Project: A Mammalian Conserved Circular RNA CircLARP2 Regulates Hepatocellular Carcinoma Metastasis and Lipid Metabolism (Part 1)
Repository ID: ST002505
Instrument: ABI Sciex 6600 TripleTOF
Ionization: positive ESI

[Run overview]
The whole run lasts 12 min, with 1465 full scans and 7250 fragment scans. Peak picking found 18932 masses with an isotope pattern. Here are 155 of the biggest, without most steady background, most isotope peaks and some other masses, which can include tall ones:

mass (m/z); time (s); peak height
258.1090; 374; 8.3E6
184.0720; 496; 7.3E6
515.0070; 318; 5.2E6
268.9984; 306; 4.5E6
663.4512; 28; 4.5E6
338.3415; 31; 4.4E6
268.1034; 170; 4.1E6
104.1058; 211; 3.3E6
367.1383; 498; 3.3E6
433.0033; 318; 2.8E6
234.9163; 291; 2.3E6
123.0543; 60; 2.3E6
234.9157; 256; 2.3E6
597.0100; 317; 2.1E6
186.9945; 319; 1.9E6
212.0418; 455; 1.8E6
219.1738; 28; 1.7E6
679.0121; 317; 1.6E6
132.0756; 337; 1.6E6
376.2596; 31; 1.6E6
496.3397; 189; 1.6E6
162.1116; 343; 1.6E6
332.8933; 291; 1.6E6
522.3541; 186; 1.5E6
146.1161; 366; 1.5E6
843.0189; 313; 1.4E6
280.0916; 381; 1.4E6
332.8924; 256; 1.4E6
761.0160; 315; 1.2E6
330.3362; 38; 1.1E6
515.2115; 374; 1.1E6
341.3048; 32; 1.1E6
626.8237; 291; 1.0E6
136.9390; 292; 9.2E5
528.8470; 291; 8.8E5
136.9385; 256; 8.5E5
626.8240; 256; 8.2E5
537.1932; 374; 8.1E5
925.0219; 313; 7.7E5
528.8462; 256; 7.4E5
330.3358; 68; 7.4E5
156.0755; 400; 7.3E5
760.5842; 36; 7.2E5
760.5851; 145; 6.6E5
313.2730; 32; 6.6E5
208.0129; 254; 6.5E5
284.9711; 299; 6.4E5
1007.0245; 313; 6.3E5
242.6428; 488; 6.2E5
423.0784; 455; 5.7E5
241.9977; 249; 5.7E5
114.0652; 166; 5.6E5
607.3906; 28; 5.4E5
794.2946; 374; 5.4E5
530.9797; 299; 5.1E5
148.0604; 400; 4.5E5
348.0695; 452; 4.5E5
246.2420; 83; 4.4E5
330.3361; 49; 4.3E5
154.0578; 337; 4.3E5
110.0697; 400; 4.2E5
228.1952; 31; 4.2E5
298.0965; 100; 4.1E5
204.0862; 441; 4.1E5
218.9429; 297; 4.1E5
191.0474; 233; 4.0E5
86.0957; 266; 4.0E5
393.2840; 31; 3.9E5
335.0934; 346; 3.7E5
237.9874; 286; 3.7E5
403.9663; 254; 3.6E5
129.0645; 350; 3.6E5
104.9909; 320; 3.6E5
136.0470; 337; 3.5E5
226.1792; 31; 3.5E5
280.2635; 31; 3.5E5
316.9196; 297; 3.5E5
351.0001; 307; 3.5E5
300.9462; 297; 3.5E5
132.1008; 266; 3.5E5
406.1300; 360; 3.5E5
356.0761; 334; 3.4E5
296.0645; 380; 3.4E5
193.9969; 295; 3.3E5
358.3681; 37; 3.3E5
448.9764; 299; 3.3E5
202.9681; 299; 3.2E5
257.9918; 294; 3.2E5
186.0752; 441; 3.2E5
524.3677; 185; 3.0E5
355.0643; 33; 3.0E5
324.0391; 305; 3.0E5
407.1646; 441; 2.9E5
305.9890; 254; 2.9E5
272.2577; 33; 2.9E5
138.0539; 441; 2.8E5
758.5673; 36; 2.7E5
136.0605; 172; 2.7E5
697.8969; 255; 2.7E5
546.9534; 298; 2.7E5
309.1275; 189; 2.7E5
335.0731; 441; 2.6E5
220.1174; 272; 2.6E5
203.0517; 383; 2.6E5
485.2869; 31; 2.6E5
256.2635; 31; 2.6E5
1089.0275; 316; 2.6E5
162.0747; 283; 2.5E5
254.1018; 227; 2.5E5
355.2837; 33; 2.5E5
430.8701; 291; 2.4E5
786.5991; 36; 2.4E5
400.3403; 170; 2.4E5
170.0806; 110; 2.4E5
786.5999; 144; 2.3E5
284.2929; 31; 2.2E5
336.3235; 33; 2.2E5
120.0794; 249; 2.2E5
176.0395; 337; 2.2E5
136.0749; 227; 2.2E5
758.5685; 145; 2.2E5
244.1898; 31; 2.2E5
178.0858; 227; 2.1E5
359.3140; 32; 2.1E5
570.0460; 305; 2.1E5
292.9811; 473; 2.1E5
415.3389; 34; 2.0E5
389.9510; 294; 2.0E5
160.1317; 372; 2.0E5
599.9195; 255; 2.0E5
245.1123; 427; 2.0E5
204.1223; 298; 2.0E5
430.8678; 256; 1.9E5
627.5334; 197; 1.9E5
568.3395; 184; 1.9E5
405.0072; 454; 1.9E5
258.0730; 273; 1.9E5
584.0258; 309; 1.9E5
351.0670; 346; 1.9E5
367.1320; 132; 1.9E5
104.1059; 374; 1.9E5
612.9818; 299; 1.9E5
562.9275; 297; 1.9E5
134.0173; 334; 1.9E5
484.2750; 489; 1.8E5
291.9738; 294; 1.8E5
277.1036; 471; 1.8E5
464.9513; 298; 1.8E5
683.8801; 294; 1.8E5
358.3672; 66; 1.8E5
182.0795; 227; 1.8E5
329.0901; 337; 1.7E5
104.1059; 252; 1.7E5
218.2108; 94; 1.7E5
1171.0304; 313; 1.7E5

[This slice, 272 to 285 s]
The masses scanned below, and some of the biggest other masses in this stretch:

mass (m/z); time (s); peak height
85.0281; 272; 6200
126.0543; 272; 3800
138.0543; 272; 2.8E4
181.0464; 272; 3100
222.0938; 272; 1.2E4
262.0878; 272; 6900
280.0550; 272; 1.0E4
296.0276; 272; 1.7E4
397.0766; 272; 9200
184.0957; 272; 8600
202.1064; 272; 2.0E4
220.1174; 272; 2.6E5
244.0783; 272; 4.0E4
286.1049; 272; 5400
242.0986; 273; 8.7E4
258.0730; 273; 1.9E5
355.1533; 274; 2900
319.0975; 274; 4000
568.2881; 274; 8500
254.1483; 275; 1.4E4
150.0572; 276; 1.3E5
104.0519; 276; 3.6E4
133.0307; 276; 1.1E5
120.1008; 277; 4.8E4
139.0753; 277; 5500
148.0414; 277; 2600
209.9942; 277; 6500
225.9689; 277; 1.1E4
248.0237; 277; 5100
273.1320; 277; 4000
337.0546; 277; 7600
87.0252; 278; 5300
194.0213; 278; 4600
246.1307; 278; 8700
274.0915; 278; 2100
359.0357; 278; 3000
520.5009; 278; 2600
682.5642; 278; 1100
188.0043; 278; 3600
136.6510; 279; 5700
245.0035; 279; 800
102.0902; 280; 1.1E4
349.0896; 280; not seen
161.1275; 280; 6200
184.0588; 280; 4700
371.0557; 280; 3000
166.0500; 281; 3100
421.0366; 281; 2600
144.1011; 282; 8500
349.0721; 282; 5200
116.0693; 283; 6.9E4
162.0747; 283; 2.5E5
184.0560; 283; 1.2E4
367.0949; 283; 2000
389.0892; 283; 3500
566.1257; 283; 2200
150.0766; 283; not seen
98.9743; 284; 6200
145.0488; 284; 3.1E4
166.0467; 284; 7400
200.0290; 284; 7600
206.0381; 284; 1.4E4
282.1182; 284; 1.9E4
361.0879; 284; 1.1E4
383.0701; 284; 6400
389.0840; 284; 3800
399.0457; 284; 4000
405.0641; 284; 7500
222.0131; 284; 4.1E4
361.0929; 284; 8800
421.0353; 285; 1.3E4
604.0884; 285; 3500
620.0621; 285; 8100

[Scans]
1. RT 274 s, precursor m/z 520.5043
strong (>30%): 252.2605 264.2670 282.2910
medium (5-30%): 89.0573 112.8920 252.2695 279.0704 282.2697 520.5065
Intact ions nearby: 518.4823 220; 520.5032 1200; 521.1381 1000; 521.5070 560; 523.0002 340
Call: The ion is C34H66NO2+. Likely class: Sphingolipids. This scan alone may not settle the call.
Assigned peaks: 520.5065 C34H66NO2+ precursor; 264.2670 C18H34N+; 252.2695 C17H34N+

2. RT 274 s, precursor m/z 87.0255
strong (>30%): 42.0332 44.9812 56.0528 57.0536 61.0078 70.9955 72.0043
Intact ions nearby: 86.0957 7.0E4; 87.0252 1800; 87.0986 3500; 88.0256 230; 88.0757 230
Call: Ion formula probably C4H7S+. May be an in-source fragment. Some main peaks are unassigned, so the spectrum may be mixed. The spectrum may be mixed.

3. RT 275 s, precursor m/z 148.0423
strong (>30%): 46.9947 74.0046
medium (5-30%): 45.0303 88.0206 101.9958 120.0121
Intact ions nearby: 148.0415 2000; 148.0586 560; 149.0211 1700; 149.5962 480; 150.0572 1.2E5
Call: Likely formula C5H9NO2S ([M+H]+, ion C5H10NO2S+). Likely class: Carboxylic acids and derivatives.
Assigned peaks: 120.0121 C3H6NO2S+ (C2H4 lost); 88.0206 C3H6NS+ (C2H4O2 lost); 74.0046 C2H4NS+ (C3H6O2 lost); 46.9947 CH3S+

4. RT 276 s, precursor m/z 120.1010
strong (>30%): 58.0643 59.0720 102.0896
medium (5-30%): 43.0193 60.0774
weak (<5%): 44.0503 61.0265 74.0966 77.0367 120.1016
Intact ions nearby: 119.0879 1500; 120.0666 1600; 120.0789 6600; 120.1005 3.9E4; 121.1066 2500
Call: The ion is C5H14NO2+. This scan alone may not settle the call.
Chance of each structure for C5H13NO2 [M+H]+: 1-hydroxy-2-(trimethylazaniumyl)ethanolate, C[N+](C)(C)CC([O-])O 17%; other 83%
Assigned peaks: 120.1016 C5H14NO2+ precursor; 58.0643 C3H8N+ (C2H6O2 lost)

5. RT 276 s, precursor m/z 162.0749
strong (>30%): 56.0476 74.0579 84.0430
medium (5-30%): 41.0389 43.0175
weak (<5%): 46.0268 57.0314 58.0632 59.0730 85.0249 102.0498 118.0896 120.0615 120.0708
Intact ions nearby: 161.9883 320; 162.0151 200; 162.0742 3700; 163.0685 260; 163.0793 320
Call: The ion is C6H12NO4+. This ion alone may not settle the call.
Assigned peaks: 84.0430 C4H6NO+ (C2H6O3 lost); 43.0175 C2H3O+; 41.0389 C3H5+

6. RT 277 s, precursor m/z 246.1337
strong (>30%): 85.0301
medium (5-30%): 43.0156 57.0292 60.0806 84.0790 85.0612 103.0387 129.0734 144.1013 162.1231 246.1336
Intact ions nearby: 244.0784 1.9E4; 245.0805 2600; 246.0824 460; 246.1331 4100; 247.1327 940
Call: By mass alone: 103.0387 C4H7O3+, 60.0806 C3H10N+.

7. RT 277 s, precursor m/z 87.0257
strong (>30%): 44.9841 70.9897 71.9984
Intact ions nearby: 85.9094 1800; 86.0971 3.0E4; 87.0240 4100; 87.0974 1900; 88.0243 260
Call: Ion formula probably C4H7S+. May be an in-source fragment. Some main peaks are unassigned, so the spectrum may be mixed.

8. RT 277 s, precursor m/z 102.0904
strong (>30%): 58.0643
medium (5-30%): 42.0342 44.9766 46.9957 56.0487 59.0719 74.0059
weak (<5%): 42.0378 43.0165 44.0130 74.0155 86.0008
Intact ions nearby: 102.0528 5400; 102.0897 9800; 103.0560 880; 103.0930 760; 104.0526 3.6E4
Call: Ion formula probably C5H12NO+.
Chance of each structure for C5H11NO [M+H]+: N-Methylmorpholine, CN1CCOCC1 10%; other 90%
Assigned peaks: 58.0643 C3H8N+ (C2H4O lost); 56.0487 C3H6N+ (C2H6O lost); 42.0342 C2H4N+ (C3H8O lost)

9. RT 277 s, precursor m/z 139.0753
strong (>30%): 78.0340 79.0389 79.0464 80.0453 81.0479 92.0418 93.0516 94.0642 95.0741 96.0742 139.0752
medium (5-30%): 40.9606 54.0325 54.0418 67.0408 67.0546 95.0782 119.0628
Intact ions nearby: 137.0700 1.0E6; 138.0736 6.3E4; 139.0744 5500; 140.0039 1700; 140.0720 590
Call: By mass alone: 78.0340 C5H4N+, 67.0546 C5H7+. The spectrum may be mixed.

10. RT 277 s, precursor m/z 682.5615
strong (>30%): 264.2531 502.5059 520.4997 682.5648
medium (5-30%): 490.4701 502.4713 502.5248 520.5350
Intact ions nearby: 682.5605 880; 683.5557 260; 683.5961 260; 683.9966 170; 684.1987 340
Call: Ion formula probably C40H76NO7+.

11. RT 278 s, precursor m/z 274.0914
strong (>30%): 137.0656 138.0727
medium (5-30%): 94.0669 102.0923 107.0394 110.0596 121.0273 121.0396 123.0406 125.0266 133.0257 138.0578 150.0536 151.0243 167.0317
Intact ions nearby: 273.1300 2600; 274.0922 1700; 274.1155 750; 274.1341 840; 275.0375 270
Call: Ion formula probably C11H16NO7+. The call may need more than this one scan.

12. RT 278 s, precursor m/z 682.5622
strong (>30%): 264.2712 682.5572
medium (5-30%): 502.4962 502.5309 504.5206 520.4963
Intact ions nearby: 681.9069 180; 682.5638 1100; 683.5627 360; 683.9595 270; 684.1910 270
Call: The ion is C40H76NO7+.

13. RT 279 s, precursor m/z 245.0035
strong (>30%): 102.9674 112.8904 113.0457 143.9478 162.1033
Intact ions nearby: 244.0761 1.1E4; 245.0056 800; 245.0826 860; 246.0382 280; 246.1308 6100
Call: Reads as inorganic or metal-containing ion. The spectrum may be mixed.

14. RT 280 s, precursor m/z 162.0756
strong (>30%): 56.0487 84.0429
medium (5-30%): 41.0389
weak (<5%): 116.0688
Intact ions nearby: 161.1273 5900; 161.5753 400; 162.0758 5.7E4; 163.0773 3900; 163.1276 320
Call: The ion is C6H12NO4+. Likely class: Carboxylic acids and derivatives.
Assigned peaks: 84.0429 C4H6NO+ (C2H6O3 lost); 56.0487 C3H6N+; 41.0389 C3H5+

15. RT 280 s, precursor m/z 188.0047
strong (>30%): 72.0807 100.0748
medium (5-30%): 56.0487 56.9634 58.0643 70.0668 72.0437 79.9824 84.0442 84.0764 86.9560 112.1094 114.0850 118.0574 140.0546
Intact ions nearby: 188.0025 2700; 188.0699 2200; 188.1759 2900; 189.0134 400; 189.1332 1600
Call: Unknown. The spectrum may be mixed.

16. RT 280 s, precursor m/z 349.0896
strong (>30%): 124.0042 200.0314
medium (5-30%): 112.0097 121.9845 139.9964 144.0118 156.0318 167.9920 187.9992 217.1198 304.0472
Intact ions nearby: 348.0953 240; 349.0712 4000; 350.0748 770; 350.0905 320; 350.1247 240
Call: Tentative formulas, best first: C11H18N4O7P+, score 0.09.

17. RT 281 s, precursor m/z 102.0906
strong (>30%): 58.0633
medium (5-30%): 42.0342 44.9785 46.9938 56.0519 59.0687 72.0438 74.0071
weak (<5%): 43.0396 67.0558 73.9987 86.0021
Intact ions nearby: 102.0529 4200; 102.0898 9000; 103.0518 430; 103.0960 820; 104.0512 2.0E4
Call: Ion formula probably C5H12NO+. This ion alone may not settle the call. Some main peaks are unassigned, so the spectrum may be mixed.

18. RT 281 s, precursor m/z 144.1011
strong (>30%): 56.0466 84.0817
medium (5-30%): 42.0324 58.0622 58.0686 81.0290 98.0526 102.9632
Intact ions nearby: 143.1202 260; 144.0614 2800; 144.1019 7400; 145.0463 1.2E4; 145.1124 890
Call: The ion is C7H14NO2+. Some main peaks are unassigned, so the spectrum may be mixed.

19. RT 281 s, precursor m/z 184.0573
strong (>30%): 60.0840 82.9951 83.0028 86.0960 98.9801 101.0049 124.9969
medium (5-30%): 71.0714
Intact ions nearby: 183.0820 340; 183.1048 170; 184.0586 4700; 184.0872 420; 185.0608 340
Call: The ion is C6H11NNaO4+. This ion alone may not settle the call. Some main peaks are unassigned, so the spectrum may be mixed.

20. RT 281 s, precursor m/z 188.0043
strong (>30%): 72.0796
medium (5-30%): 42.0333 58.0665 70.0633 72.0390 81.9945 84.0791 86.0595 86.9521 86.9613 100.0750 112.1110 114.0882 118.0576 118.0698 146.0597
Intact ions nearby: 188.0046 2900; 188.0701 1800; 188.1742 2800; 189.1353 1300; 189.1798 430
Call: Unknown. The spectrum may be mixed.

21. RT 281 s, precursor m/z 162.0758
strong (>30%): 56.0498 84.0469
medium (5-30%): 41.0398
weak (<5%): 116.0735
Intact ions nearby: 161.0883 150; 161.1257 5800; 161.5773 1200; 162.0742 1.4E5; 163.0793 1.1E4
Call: Ion formula probably C6H12NO4+. This ion alone may not settle the call. Some main peaks are unassigned, so the spectrum may be mixed.

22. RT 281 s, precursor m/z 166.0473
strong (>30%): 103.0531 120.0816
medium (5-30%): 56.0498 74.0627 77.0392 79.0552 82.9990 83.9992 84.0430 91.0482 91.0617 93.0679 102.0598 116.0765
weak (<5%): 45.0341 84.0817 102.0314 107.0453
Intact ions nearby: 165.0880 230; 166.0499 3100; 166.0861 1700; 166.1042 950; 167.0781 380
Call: Ion formula probably C6H9NNaO3+. This ion alone may not settle the call.

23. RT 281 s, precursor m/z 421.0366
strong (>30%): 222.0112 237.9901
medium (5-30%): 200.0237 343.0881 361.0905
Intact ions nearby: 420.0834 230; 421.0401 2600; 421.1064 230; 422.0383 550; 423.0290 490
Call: Tentative formulas, best first: C14H17N2O9S2+, score 0.19; C22H13O7S+, score 0.11.

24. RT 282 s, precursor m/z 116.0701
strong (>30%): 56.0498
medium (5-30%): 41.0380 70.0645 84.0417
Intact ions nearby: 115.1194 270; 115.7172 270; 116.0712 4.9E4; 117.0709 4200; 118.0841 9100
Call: Likely formula C5H9NO2 ([M+H]+, ion C5H10NO2+).
Assigned peaks: 70.0645 C4H8N+ (CH2O2 lost); 56.0498 C3H6N+ (C2H4O2 lost); 41.0380 C3H5+ (C2H5NO2 lost)

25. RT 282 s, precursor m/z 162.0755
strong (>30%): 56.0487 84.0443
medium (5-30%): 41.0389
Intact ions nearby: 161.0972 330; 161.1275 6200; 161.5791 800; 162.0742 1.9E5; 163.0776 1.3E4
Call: The ion is C6H12NO4+. Likely class: Carboxylic acids and derivatives.
Assigned peaks: 84.0443 C4H6NO+ (C2H6O3 lost); 56.0487 C3H6N+; 41.0389 C3H5+

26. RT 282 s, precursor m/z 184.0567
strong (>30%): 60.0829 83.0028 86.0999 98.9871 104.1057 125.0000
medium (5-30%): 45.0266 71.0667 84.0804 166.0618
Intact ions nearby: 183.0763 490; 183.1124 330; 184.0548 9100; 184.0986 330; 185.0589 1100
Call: Comes out with scan 5, and the two masses fit one molecule, C6H11NO4, as [M+H]+ there and [M+Na]+ here. From this scan alone: By mass alone: 84.0804 C5H10N+.

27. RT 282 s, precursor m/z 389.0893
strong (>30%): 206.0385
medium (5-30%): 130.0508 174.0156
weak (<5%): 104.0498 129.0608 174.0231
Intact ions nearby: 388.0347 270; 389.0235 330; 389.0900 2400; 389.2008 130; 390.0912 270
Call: Tentative formulas, best first: C17H17N4O5S+, score 0.09.

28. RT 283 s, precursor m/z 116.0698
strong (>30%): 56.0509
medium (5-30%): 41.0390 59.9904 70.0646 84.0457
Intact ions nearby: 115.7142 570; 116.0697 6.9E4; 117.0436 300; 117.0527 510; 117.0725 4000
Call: Likely formula C5H9NO2 ([M+H]+, ion C5H10NO2+).
Assigned peaks: 84.0457 C4H6NO+ (CH4O lost); 70.0646 C4H8N+ (CH2O2 lost); 56.0509 C3H6N+ (C2H4O2 lost); 41.0390 C3H5+ (C2H5NO2 lost)

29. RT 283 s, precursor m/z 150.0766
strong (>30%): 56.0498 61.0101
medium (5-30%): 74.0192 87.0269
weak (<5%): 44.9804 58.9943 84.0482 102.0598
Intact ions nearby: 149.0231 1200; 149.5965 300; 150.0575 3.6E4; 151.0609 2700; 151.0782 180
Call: Likely formula C5H11NO4 ([M+H]+, ion C5H12NO4+). Some main peaks are unassigned, so the spectrum may be mixed.

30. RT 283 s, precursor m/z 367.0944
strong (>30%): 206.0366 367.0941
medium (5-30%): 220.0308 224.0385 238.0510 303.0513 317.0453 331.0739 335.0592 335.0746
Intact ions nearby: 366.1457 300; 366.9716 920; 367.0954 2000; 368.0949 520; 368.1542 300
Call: Precursor loses 2 H2O to 331.0739, C5H7NO3 to 238.0510.

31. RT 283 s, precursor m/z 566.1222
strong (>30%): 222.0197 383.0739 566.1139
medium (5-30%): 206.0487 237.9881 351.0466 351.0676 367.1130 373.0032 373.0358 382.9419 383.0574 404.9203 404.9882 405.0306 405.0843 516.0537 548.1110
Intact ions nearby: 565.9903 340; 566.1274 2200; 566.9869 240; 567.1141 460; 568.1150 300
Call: Precursor loses H2O to 548.1110. Tentative formulas, best first: C27H24N3O9S+, score 0.21; C20H25FN3O15+, score 0.18.

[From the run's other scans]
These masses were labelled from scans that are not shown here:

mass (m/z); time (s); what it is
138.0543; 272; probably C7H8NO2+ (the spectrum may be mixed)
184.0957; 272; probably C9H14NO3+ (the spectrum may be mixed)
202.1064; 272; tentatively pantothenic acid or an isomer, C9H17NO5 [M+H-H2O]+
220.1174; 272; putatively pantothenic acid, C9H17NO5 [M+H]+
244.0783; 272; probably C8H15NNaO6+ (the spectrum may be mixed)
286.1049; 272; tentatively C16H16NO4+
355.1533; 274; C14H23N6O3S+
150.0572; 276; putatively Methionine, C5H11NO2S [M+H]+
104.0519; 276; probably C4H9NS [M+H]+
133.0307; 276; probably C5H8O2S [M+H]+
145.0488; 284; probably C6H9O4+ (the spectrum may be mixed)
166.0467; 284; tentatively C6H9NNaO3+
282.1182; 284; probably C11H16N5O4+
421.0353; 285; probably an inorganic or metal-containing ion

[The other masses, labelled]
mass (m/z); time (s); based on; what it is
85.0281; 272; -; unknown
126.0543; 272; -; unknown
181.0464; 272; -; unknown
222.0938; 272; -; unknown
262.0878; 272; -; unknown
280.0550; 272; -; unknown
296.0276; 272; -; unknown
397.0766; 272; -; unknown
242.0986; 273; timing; probably [M+Na]+ of the molecule that gives 220.1174 (putatively pantothenic acid)
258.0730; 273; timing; probably [M+K]+ of the molecule that gives 220.1174 (putatively pantothenic acid)
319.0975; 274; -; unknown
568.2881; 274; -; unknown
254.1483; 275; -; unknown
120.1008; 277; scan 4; probably C5H14NO2+
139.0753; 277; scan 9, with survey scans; probably an isotope peak of 137.0700
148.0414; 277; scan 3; probably C5H9NO2S [M+H]+
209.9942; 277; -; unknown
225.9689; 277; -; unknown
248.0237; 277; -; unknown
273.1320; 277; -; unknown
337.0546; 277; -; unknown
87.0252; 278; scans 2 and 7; tentatively C4H7S+ (the spectrum may be mixed)
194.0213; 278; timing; probably [M+2Na-H]+ of the molecule that gives 150.0572 (putatively Methionine)
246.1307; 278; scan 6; unknown
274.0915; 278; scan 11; tentatively C11H16NO7+
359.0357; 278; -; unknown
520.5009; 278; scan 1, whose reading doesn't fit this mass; unknown
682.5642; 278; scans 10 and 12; tentatively C40H76NO7+
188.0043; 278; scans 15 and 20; unknown
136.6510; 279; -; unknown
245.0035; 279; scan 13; probably an inorganic or metal-containing ion
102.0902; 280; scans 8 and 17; tentatively C5H12NO+
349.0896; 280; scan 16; unknown
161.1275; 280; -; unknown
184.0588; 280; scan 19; probably C6H11NNaO4+ (the spectrum may be mixed)
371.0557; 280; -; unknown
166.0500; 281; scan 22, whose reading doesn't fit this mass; unknown
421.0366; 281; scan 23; unknown
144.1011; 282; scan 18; probably C7H14NO2+ (the spectrum may be mixed)
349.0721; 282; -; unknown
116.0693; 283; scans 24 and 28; probably C5H9NO2 [M+H]+
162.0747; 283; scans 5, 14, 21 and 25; probably C6H12NO4+, which with 184.0560, 200.0290 and 206.0381 fits [M+H]+ of C6H11NO4
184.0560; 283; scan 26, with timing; probably [M+Na]+ of the molecule that gives 162.0747 (C6H11NO4)
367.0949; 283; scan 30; unknown
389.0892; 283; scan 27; unknown
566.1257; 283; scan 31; unknown
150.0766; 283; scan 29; probably C5H11NO4 [M+H]+ (the spectrum may be mixed) (not in the survey scan, so doubtful)
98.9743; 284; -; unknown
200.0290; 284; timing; probably [M+K]+ of the molecule that gives 162.0747 (C6H11NO4)
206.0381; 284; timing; probably [M+2Na-H]+ of the molecule that gives 162.0747 (C6H11NO4)
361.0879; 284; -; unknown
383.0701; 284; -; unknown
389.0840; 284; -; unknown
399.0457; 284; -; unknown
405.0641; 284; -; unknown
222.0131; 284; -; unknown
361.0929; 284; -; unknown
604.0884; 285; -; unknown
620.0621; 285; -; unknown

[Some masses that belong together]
- At 272 s, 3 masses probably come from one molecule, putatively pantothenic acid (C9H17NO5): 220.1174 [M+H]+, 242.0986 [M+Na]+ and 258.0730 [M+K]+.
- At 276 s, 2 masses probably come from one molecule, putatively Methionine (C5H11NO2S): 150.0572 [M+H]+ and 194.0213 [M+2Na-H]+.
- At 283 s, 4 masses probably come from one molecule, C6H11NO4: 162.0747 [M+H]+, 184.0560 [M+Na]+, 200.0290 [M+K]+ and 206.0381 [M+2Na-H]+.